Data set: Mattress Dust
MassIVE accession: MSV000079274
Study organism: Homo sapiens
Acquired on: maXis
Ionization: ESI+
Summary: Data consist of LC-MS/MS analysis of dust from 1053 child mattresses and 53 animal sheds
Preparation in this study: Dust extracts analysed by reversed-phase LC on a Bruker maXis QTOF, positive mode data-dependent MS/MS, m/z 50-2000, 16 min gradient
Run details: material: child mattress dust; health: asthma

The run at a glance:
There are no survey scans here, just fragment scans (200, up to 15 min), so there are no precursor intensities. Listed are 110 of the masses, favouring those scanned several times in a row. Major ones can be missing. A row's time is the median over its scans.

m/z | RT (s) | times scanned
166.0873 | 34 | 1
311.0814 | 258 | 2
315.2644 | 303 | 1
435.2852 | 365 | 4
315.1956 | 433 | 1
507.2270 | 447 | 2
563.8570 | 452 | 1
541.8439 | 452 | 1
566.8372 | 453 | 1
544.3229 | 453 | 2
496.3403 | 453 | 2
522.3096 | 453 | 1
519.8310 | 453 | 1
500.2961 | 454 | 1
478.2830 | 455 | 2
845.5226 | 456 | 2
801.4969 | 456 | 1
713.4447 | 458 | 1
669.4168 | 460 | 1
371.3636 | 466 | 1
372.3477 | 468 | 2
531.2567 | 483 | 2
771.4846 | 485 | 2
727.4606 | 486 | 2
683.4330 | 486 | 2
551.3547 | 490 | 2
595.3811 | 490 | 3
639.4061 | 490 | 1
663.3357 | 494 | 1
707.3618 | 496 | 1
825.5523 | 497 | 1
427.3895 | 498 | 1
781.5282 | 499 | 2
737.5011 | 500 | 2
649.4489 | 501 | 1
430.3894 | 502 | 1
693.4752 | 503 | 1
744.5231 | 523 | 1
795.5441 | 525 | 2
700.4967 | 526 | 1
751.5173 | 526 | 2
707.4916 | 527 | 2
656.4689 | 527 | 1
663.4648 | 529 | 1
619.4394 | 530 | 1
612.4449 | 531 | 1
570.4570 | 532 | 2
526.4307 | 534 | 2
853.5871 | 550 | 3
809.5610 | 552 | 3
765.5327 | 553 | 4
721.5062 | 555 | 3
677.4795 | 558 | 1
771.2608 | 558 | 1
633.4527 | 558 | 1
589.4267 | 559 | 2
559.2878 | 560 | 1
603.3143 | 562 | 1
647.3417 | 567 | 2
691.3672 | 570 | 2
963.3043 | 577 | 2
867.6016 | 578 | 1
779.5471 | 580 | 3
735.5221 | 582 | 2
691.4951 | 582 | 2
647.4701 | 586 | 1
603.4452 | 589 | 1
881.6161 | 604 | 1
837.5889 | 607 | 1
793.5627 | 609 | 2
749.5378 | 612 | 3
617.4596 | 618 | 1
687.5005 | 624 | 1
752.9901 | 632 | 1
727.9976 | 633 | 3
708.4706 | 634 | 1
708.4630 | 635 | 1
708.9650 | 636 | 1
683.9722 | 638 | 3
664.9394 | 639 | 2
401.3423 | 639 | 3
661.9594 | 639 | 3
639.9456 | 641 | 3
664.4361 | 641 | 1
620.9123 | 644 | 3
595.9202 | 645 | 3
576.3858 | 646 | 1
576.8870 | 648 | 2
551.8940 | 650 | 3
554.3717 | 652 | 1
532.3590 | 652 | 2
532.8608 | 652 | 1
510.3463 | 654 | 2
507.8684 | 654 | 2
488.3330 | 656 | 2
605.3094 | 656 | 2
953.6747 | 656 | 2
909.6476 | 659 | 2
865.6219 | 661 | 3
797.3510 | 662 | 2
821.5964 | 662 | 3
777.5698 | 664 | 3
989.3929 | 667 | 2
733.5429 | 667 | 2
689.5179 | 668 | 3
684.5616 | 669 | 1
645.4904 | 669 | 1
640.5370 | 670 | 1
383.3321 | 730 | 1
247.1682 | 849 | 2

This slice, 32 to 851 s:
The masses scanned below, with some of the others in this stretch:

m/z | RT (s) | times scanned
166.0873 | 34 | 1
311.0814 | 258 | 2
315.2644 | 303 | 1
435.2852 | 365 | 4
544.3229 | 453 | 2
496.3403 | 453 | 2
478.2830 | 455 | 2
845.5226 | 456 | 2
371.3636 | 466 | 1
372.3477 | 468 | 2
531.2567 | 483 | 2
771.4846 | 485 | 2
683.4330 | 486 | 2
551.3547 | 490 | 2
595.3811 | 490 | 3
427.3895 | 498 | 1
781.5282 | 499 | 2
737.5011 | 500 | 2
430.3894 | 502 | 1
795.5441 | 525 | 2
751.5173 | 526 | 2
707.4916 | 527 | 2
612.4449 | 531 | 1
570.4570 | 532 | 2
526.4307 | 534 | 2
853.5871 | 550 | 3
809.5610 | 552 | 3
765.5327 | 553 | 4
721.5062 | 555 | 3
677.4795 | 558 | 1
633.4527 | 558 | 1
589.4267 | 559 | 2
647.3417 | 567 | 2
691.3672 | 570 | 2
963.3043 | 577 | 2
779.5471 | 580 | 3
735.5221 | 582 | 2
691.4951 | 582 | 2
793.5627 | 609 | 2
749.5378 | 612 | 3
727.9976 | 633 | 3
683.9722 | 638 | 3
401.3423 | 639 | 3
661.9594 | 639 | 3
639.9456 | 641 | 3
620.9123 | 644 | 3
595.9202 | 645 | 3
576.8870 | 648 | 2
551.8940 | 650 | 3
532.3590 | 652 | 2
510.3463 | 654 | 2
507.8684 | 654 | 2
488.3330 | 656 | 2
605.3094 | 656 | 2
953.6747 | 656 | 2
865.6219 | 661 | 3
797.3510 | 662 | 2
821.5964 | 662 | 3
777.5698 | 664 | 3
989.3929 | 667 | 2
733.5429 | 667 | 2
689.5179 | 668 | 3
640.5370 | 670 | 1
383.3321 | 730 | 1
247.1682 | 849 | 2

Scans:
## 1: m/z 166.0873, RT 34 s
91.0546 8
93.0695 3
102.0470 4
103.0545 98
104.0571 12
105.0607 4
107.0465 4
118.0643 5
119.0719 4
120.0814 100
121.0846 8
[M+H]+ of C9H11NO2; best candidate, uncertain: Phenylalanine, NC(Cc1ccccc1)C(=O)O.
Annotated peaks:
  91.0546 C7H7+
  103.0545 C8H7+
  118.0643 C8H8N+
  120.0814 C8H10N+
Possible structures for C9H11NO2 [M+H]+ (probability):
  Phenylalanine, NC(Cc1ccccc1)C(=O)O, p=67%
  none of these, p=33%

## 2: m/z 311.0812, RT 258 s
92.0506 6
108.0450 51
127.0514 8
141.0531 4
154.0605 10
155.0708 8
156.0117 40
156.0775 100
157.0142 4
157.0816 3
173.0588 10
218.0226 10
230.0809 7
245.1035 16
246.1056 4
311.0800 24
[M+H]+ of C12H14N4O4S, probably Sulfadimethoxine, COc1cc(NS(=O)(=O)c2ccc(N)cc2)nc(OC)n1. Class: Benzene and substituted derivatives.
Annotated peaks:
  92.0506 C6H6N+
  108.0450 C6H6NO+
  127.0514 C5H7N2O2+
  154.0605 C6H8N3O2+
  155.0708 C8H11O3+
  156.0117 C6H6NO2S+
  156.0775 C6H10N3O2+
  218.0226 C6H8N3O4S+
  245.1035 C12H13N4O2+
  311.0800 precursor
Possible structures for C12H14N4O4S [M+H]+ (probability):
  Sulfadimethoxine, COc1cc(NS(=O)(=O)c2ccc(N)cc2)nc(OC)n1, p=79%
  sulphamoprine, COc1cc(OC)nc(NS(=O)(=O)c2ccc(N)cc2)n1, p=9%
  Sulfadoxine, COc1ncnc(NS(=O)(=O)c2ccc(N)cc2)c1OC, p=5%
  none of these, p=7%

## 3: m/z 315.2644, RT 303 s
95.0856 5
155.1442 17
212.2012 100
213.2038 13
[M+H]+ of C17H34N2O3; best candidate, uncertain: 2-[3-(decanoylamino)propyl-dimethylazaniumyl]acetate, CCCCCCCCCC(=O)NCCC[N+](C)(C)CC(=O)[O-].
Annotated peaks:
  95.0856 C7H11+
  155.1442 C10H19O+
  212.2012 C13H26NO+
Possible structures for C17H34N2O3 [M+H]+ (probability):
  2-[3-(decanoylamino)propyl-dimethylazaniumyl]acetate, CCCCCCCCCC(=O)NCCC[N+](C)(C)CC(=O)[O-], p=54%
  none of these, p=46%

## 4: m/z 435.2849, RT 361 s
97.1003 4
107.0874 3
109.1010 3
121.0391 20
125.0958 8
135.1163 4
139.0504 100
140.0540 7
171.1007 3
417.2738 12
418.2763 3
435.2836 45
Ion C24H39N2O5+, likely [M+H]+ of C24H38N2O5; structure open.
Annotated peaks:
  121.0391 C6H5N2O+
  125.0958 C8H13O+
  135.1163 C10H15+
  139.0504 C6H7N2O2+
  417.2738 C24H37N2O4+
  435.2836 precursor
Possible structures for C24H38N2O5 [M+H]+ (probability):
  O=C(O)CCCCCCCCCCCCCCCCC(=O)Nc1ncccc1C(=O)O (in silico), p=11%
  none of these, p=89%

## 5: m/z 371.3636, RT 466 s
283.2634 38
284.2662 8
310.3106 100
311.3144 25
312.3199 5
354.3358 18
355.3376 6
Ion C22H47N2O2+, likely [M+H]+ of C22H46N2O2; structure open.
Annotated peaks:
  283.2634 C18H35O2+
  310.3106 C20H40NO+
  354.3358 C22H44NO2+

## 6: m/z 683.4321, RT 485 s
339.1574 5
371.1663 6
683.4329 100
[M+H]+ of C37H62O11; best candidate, uncertain: Dereplicator Identification - 26-deoxylaidlomycin, CCC(=O)OC(C(C)C(=O)O)C(C)C1OC2(CCC(C)(C3CCC(C)(C4OC(C5OC(C)(O)C(C)CC5C)CC4C)O3)O2)CC(O)C1C. A better scan would help confirm this.
Annotated peaks:
  339.1574 C21H23O4+
  683.4329 precursor
Possible structures for C37H62O11 [M+H]+ (probability):
  Dereplicator Identification - 26-deoxylaidlomycin, CCC(=O)OC(C(C)C(=O)O)C(C)C1OC2(CCC(C)(C3CCC(C)(C4OC(C5OC(C)(O)C(C)CC5C)CC4C)O3)O2)CC(O)C1C, p=55%
  CCC(=O)OC(C(C)C(=O)O)C(C)C1OC2(CCC1C)CCC(C)(C1CCC(C)(C3OC(C4OC(O)(CO)C(C)CC4C)CC3C)O1)O2 (in silico), p=3%
  none of these, p=42%

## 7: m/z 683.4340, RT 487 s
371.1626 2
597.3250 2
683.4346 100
[M+H]+ of C37H62O11; best candidate, uncertain: Dereplicator Identification - 26-deoxylaidlomycin, CCC(=O)OC(C(C)C(=O)O)C(C)C1OC2(CCC(C)(C3CCC(C)(C4OC(C5OC(C)(O)C(C)CC5C)CC4C)O3)O2)CC(O)C1C. A better scan would help confirm this.
Annotated peaks:
  371.1626 C25H23O3+
  597.3250 C31H49O11+
  683.4346 precursor
Possible structures for C37H62O11 [M+H]+ (probability):
  Dereplicator Identification - 26-deoxylaidlomycin, CCC(=O)OC(C(C)C(=O)O)C(C)C1OC2(CCC(C)(C3CCC(C)(C4OC(C5OC(C)(O)C(C)CC5C)CC4C)O3)O2)CC(O)C1C, p=60%
  CCC(=O)OC(C(C)C(=O)O)C(C)C1OC2(CCC1C)CCC(C)(C1CCC(C)(C3OC(C4OC(O)(CO)C(C)CC4C)CC3C)O1)O2 (in silico), p=3%
  none of these, p=37%

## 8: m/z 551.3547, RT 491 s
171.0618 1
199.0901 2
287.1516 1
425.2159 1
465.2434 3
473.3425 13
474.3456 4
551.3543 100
Ion formula probably C29H52NaO8+.

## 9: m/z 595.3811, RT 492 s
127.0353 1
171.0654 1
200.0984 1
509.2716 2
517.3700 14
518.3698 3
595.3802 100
Ion formula probably C33H55O9+. A better scan would help confirm this.

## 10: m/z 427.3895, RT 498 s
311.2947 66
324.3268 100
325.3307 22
Tentatively carboxymethyl-dimethyl-[3-(octadecanoylamino)propyl]azanium, CCCCCCCCCCCCCCCCCC(=O)NCCC[N+](C)(C)CC(=O)[O-] or a related isomer (C25H50N2O3, [M+H]+).
Annotated peaks:
  311.2947 C20H39O2+
  324.3268 C21H42NO+

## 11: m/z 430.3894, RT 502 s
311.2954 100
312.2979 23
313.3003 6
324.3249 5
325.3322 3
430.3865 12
Tentatively bis(2-hydroxyethyl)-methyl-(2-octadecanoyloxyethyl)azanium, CCCCCCCCCCCCCCCCCC(=O)OCC[N+](C)(CCO)CCO or a related isomer (C25H52NO4, [M]+).
Annotated peaks:
  311.2954 C20H39O2+
  324.3249 C21H42NO+
  430.3865 precursor

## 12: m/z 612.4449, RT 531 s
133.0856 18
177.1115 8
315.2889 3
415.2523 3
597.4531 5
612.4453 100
Candidate ion formulas, none certain: C34H62NO8+ 0.17.

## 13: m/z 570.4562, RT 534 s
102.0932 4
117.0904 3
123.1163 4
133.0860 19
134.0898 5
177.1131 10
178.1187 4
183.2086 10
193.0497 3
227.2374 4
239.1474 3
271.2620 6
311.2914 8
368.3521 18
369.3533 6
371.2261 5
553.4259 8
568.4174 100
Ion C29H64NO9+, likely [M+NH4]+ of C29H60O9; structure open. Much of the strong signal is not assigned to this ion.

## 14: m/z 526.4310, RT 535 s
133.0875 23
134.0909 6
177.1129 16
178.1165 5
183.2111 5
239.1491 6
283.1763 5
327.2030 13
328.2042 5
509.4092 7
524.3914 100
Ion C27H60NO8+, likely [M+NH4]+ of C27H56O8; structure open. Much of the strong signal is not assigned to this ion.

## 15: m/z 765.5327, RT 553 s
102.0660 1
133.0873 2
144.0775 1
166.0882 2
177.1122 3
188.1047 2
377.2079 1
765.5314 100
Ion formula probably C38H78NaO13+. Another ion of the same compound would help confirm this.

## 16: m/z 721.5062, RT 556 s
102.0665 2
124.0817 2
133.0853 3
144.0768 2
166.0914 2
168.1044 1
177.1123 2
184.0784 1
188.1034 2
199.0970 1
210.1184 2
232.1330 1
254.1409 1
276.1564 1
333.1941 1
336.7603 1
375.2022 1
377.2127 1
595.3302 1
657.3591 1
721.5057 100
Ion C36H74NaO12+, likely [M+Na]+ of C36H74O12; structure open. Another ion of the same compound would help confirm this.
Annotated peaks:
  199.0970 C10H15O4+
  333.1941 C16H29O7+
  721.5057 precursor

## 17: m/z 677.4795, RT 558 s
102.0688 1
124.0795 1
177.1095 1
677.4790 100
The ion is C34H70NaO11+. Another ion of the same compound would help confirm this.

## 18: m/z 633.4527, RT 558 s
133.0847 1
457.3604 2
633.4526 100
The ion is C32H66NaO10+. Another ion of the same compound would help confirm this.

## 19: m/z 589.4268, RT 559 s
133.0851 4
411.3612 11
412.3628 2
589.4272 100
Ion formula probably C32H61O9+. A better scan would help confirm this.
Annotated peaks:
  411.3612 C29H47O+
  589.4272 precursor
Possible structures for C32H60O9 [M+H]+ (probability):
  C=C(C)C(=O)OCCOCCOCCOCCOCCOCCOC(=O)CCCCCCCCCCCCCCC, p=15%
  none of these, p=85%

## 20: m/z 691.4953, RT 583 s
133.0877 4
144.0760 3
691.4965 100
Ion C35H72NaO11+, likely [M+Na]+ of C35H72O11; structure open. Another ion of the same compound would help confirm this.

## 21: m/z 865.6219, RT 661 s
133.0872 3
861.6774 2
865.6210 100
Ion formula probably C44H90NaO14+. Another ion of the same compound would help confirm this.

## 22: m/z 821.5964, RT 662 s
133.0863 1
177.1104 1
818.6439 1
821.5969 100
Ion C42H86NaO13+, likely [M+Na]+ of C42H86O13; structure open. A better scan would help confirm this.
Possible structures for C42H86O13 [M+Na]+ (probability):
  CCCCCCCCCCCCCCCCCCOCCOCCOCCOCCOCCOCCOCCOCCOCCOCCOCCOCCO, p=34%
  CCCCCCCCCCCCOCC(C)OCC(C)OCC(C)OCC(C)OCC(C)OCC(C)OCCOCCOCCOCCOCCOCCO, p=7%
  none of these, p=59%

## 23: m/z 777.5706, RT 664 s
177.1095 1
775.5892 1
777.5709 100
The ion is C40H82NaO12+. Another ion of the same compound would help confirm this.

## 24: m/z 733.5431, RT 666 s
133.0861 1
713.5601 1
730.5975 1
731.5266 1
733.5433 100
Ion formula probably C38H78NaO11+. A better scan would help confirm this.

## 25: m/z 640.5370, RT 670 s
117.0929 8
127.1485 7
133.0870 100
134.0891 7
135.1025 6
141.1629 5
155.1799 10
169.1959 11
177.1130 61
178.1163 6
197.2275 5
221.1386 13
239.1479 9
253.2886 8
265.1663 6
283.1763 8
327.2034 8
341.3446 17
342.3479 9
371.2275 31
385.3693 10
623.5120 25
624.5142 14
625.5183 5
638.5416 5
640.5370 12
Tentatively CCCCCCCCCCCCCCCCCCOCCOCCOCCOCCOCCOCCOCCOCCO or a related isomer (C34H70O9, [M+NH4]+).
Annotated peaks:
  127.1485 C9H19+
  135.1025 C6H15O3+
  141.1629 C10H21+
  155.1799 C11H23+
  169.1959 C12H25+
  197.2275 C14H29+
  239.1479 C10H23O6+
  253.2886 C18H37+
  265.1663 C12H25O6+
  283.1763 C12H27O7+
  327.2034 C14H31O8+
  341.3446 C22H45O2+
  371.2275 C16H35O9+
  623.5120 C34H71O9+
  640.5370 precursor

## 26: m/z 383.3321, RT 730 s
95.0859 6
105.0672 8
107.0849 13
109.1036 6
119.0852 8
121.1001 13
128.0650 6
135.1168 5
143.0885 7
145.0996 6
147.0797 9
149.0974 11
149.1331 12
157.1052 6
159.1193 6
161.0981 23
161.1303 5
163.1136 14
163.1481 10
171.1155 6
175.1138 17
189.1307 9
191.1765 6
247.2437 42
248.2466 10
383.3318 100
[M+H]+ of C27H42O; best candidate, uncertain: CC(C)CCCC(C)C1CCC2C3=CC=C4CC(=O)CCC4(C)C3CCC21C. Class: Steroids and steroid derivatives.
Annotated peaks:
  95.0859 C7H11+
  107.0849 C8H11+
  119.0852 C9H11+
  121.1001 C9H13+
  135.1168 C10H15+
  145.0996 C11H13+
  147.0797 C10H11O+
  149.0974 C10H13O+
  149.1331 C11H17+
  163.1136 C11H15O+
  163.1481 C12H19+
  171.1155 C13H15+
  247.2437 C18H31+
  383.3318 precursor
Possible structures for C27H42O [M+H]+ (probability):
  CC(C)CCCC(C)C1CCC2C3=CC=C4CC(=O)CCC4(C)C3CCC21C, p=64%
  3,5-cholestadien-7-one, CC(C)CCCC(C)C1CCC2C3C(=O)C=C4C=CCCC4(C)C3CCC12C, p=10%
  none of these, p=26%

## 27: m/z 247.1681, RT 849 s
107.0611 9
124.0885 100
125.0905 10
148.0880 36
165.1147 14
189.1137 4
Ion formula probably C12H19N6+.
Annotated peaks:
  107.0611 C6H7N2+
  124.0885 C6H10N3+
  148.0880 C8H10N3+
  165.1147 C8H13N4+
  189.1137 C10H13N4+

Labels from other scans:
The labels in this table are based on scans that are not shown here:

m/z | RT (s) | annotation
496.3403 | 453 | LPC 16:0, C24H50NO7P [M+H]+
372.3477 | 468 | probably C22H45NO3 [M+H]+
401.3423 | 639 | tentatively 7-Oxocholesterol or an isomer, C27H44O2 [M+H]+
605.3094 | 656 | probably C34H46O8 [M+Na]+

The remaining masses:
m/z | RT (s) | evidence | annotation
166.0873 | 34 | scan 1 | tentatively Phenylalanine, C9H11NO2 [M+H]+
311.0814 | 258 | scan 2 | likely Sulfadimethoxine, C12H14N4O4S [M+H]+, often an added standard
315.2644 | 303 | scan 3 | tentatively 2-[3-(decanoylamino)propyl-dimethylazaniumyl]acetate, C17H34N2O3 [M+H]+, usually a lab contaminant
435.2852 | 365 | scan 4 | probably C24H38N2O5 [M+H]+
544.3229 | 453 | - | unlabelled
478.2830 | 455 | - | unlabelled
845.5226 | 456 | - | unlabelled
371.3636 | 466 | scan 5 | probably C22H46N2O2 [M+H]+
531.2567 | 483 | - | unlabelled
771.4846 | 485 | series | probably a PEG-type polymer or detergent, one of a series with steps of C2H4O
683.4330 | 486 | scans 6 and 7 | tentatively Dereplicator Identification - 26-deoxylaidlomycin, C37H62O11 [M+H]+, though it lies in a PEG-type series
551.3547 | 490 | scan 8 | tentatively C29H52NaO8+, in a PEG-type series, so probably a contaminant
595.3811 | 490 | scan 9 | tentatively C33H55O9+, in a PEG-type series, so probably a contaminant
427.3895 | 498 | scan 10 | tentatively carboxymethyl-dimethyl-[3-(octadecanoylamino)propyl]azanium or an isomer, C25H50N2O3 [M+H]+, usually a lab contaminant
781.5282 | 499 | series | probably a PEG-type polymer or detergent, one of a series with steps of C2H4O
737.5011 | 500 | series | probably a PEG-type polymer or detergent, one of a series with steps of C2H4O
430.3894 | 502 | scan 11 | tentatively bis(2-hydroxyethyl)-methyl-(2-octadecanoyloxyethyl)azanium or an isomer, C25H52NO4 [M]+, usually a lab contaminant
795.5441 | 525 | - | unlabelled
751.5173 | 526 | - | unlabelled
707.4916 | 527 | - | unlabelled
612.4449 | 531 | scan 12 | unlabelled
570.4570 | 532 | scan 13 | probably C29H60O9 [M+NH4]+ (the spectrum may be mixed)
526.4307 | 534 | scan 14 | probably C27H56O8 [M+NH4]+ (the spectrum may be mixed)
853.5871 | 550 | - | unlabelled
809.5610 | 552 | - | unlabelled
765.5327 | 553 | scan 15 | tentatively C38H78NaO13+
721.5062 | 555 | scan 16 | probably C36H74O12 [M+Na]+
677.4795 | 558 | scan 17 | probably C34H70NaO11+
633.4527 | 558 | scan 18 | probably C32H66NaO10+
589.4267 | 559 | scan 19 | tentatively C32H61O9+
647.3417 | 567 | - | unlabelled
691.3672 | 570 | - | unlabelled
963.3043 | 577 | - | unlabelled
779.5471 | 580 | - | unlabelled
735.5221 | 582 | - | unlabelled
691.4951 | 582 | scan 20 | probably C35H72O11 [M+Na]+
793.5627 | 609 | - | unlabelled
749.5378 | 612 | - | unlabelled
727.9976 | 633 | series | probably a PEG-type polymer or detergent, one of a series with steps of C2H4O
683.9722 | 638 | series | probably a PEG-type polymer or detergent, one of a series with steps of C2H4O
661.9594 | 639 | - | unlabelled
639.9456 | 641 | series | probably a PEG-type polymer or detergent, one of a series with steps of C2H4O
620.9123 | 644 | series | probably a PEG-type polymer or detergent, one of a series with steps of C2H4O
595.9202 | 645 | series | probably a PEG-type polymer or detergent, one of a series with steps of C2H4O
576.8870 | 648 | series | probably a PEG-type polymer or detergent, one of a series with steps of C2H4O
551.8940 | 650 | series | probably a PEG-type polymer or detergent, one of a series with steps of C2H4O
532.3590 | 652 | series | probably a PEG-type polymer or detergent, one of a series with steps of C2H4O
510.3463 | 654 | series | probably a PEG-type polymer or detergent, one of a series with steps of C2H4O
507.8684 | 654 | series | probably a PEG-type polymer or detergent, one of a series with steps of C2H4O
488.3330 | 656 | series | probably a PEG-type polymer or detergent, one of a series with steps of C2H4O
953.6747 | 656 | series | probably a PEG-type polymer or detergent, one of a series with steps of C2H4O
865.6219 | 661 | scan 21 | tentatively C44H90NaO14+, in a PEG-type series, so probably a contaminant
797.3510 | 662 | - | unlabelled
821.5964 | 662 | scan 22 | probably C42H86O13 [M+Na]+, in a PEG-type series, so probably a contaminant
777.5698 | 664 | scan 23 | probably C40H82NaO12+, in a PEG-type series, so probably a contaminant
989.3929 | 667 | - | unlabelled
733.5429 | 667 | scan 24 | tentatively C38H78NaO11+, in a PEG-type series, so probably a contaminant
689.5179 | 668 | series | probably a PEG-type polymer or detergent, one of a series with steps of C2H4O
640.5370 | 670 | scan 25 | tentatively CCCCCCCCCCCCCCCCCCOCCOCCOCCOCCOCCOCCOCCOCCO or an isomer, C34H70O9 [M+NH4]+, usually a lab contaminant
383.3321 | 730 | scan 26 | tentatively CC(C)CCCC(C)C1CCC2C3=CC=C4CC(=O)CCC4(C)C3CCC21C, C27H42O [M+H]+
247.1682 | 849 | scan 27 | tentatively C12H19N6+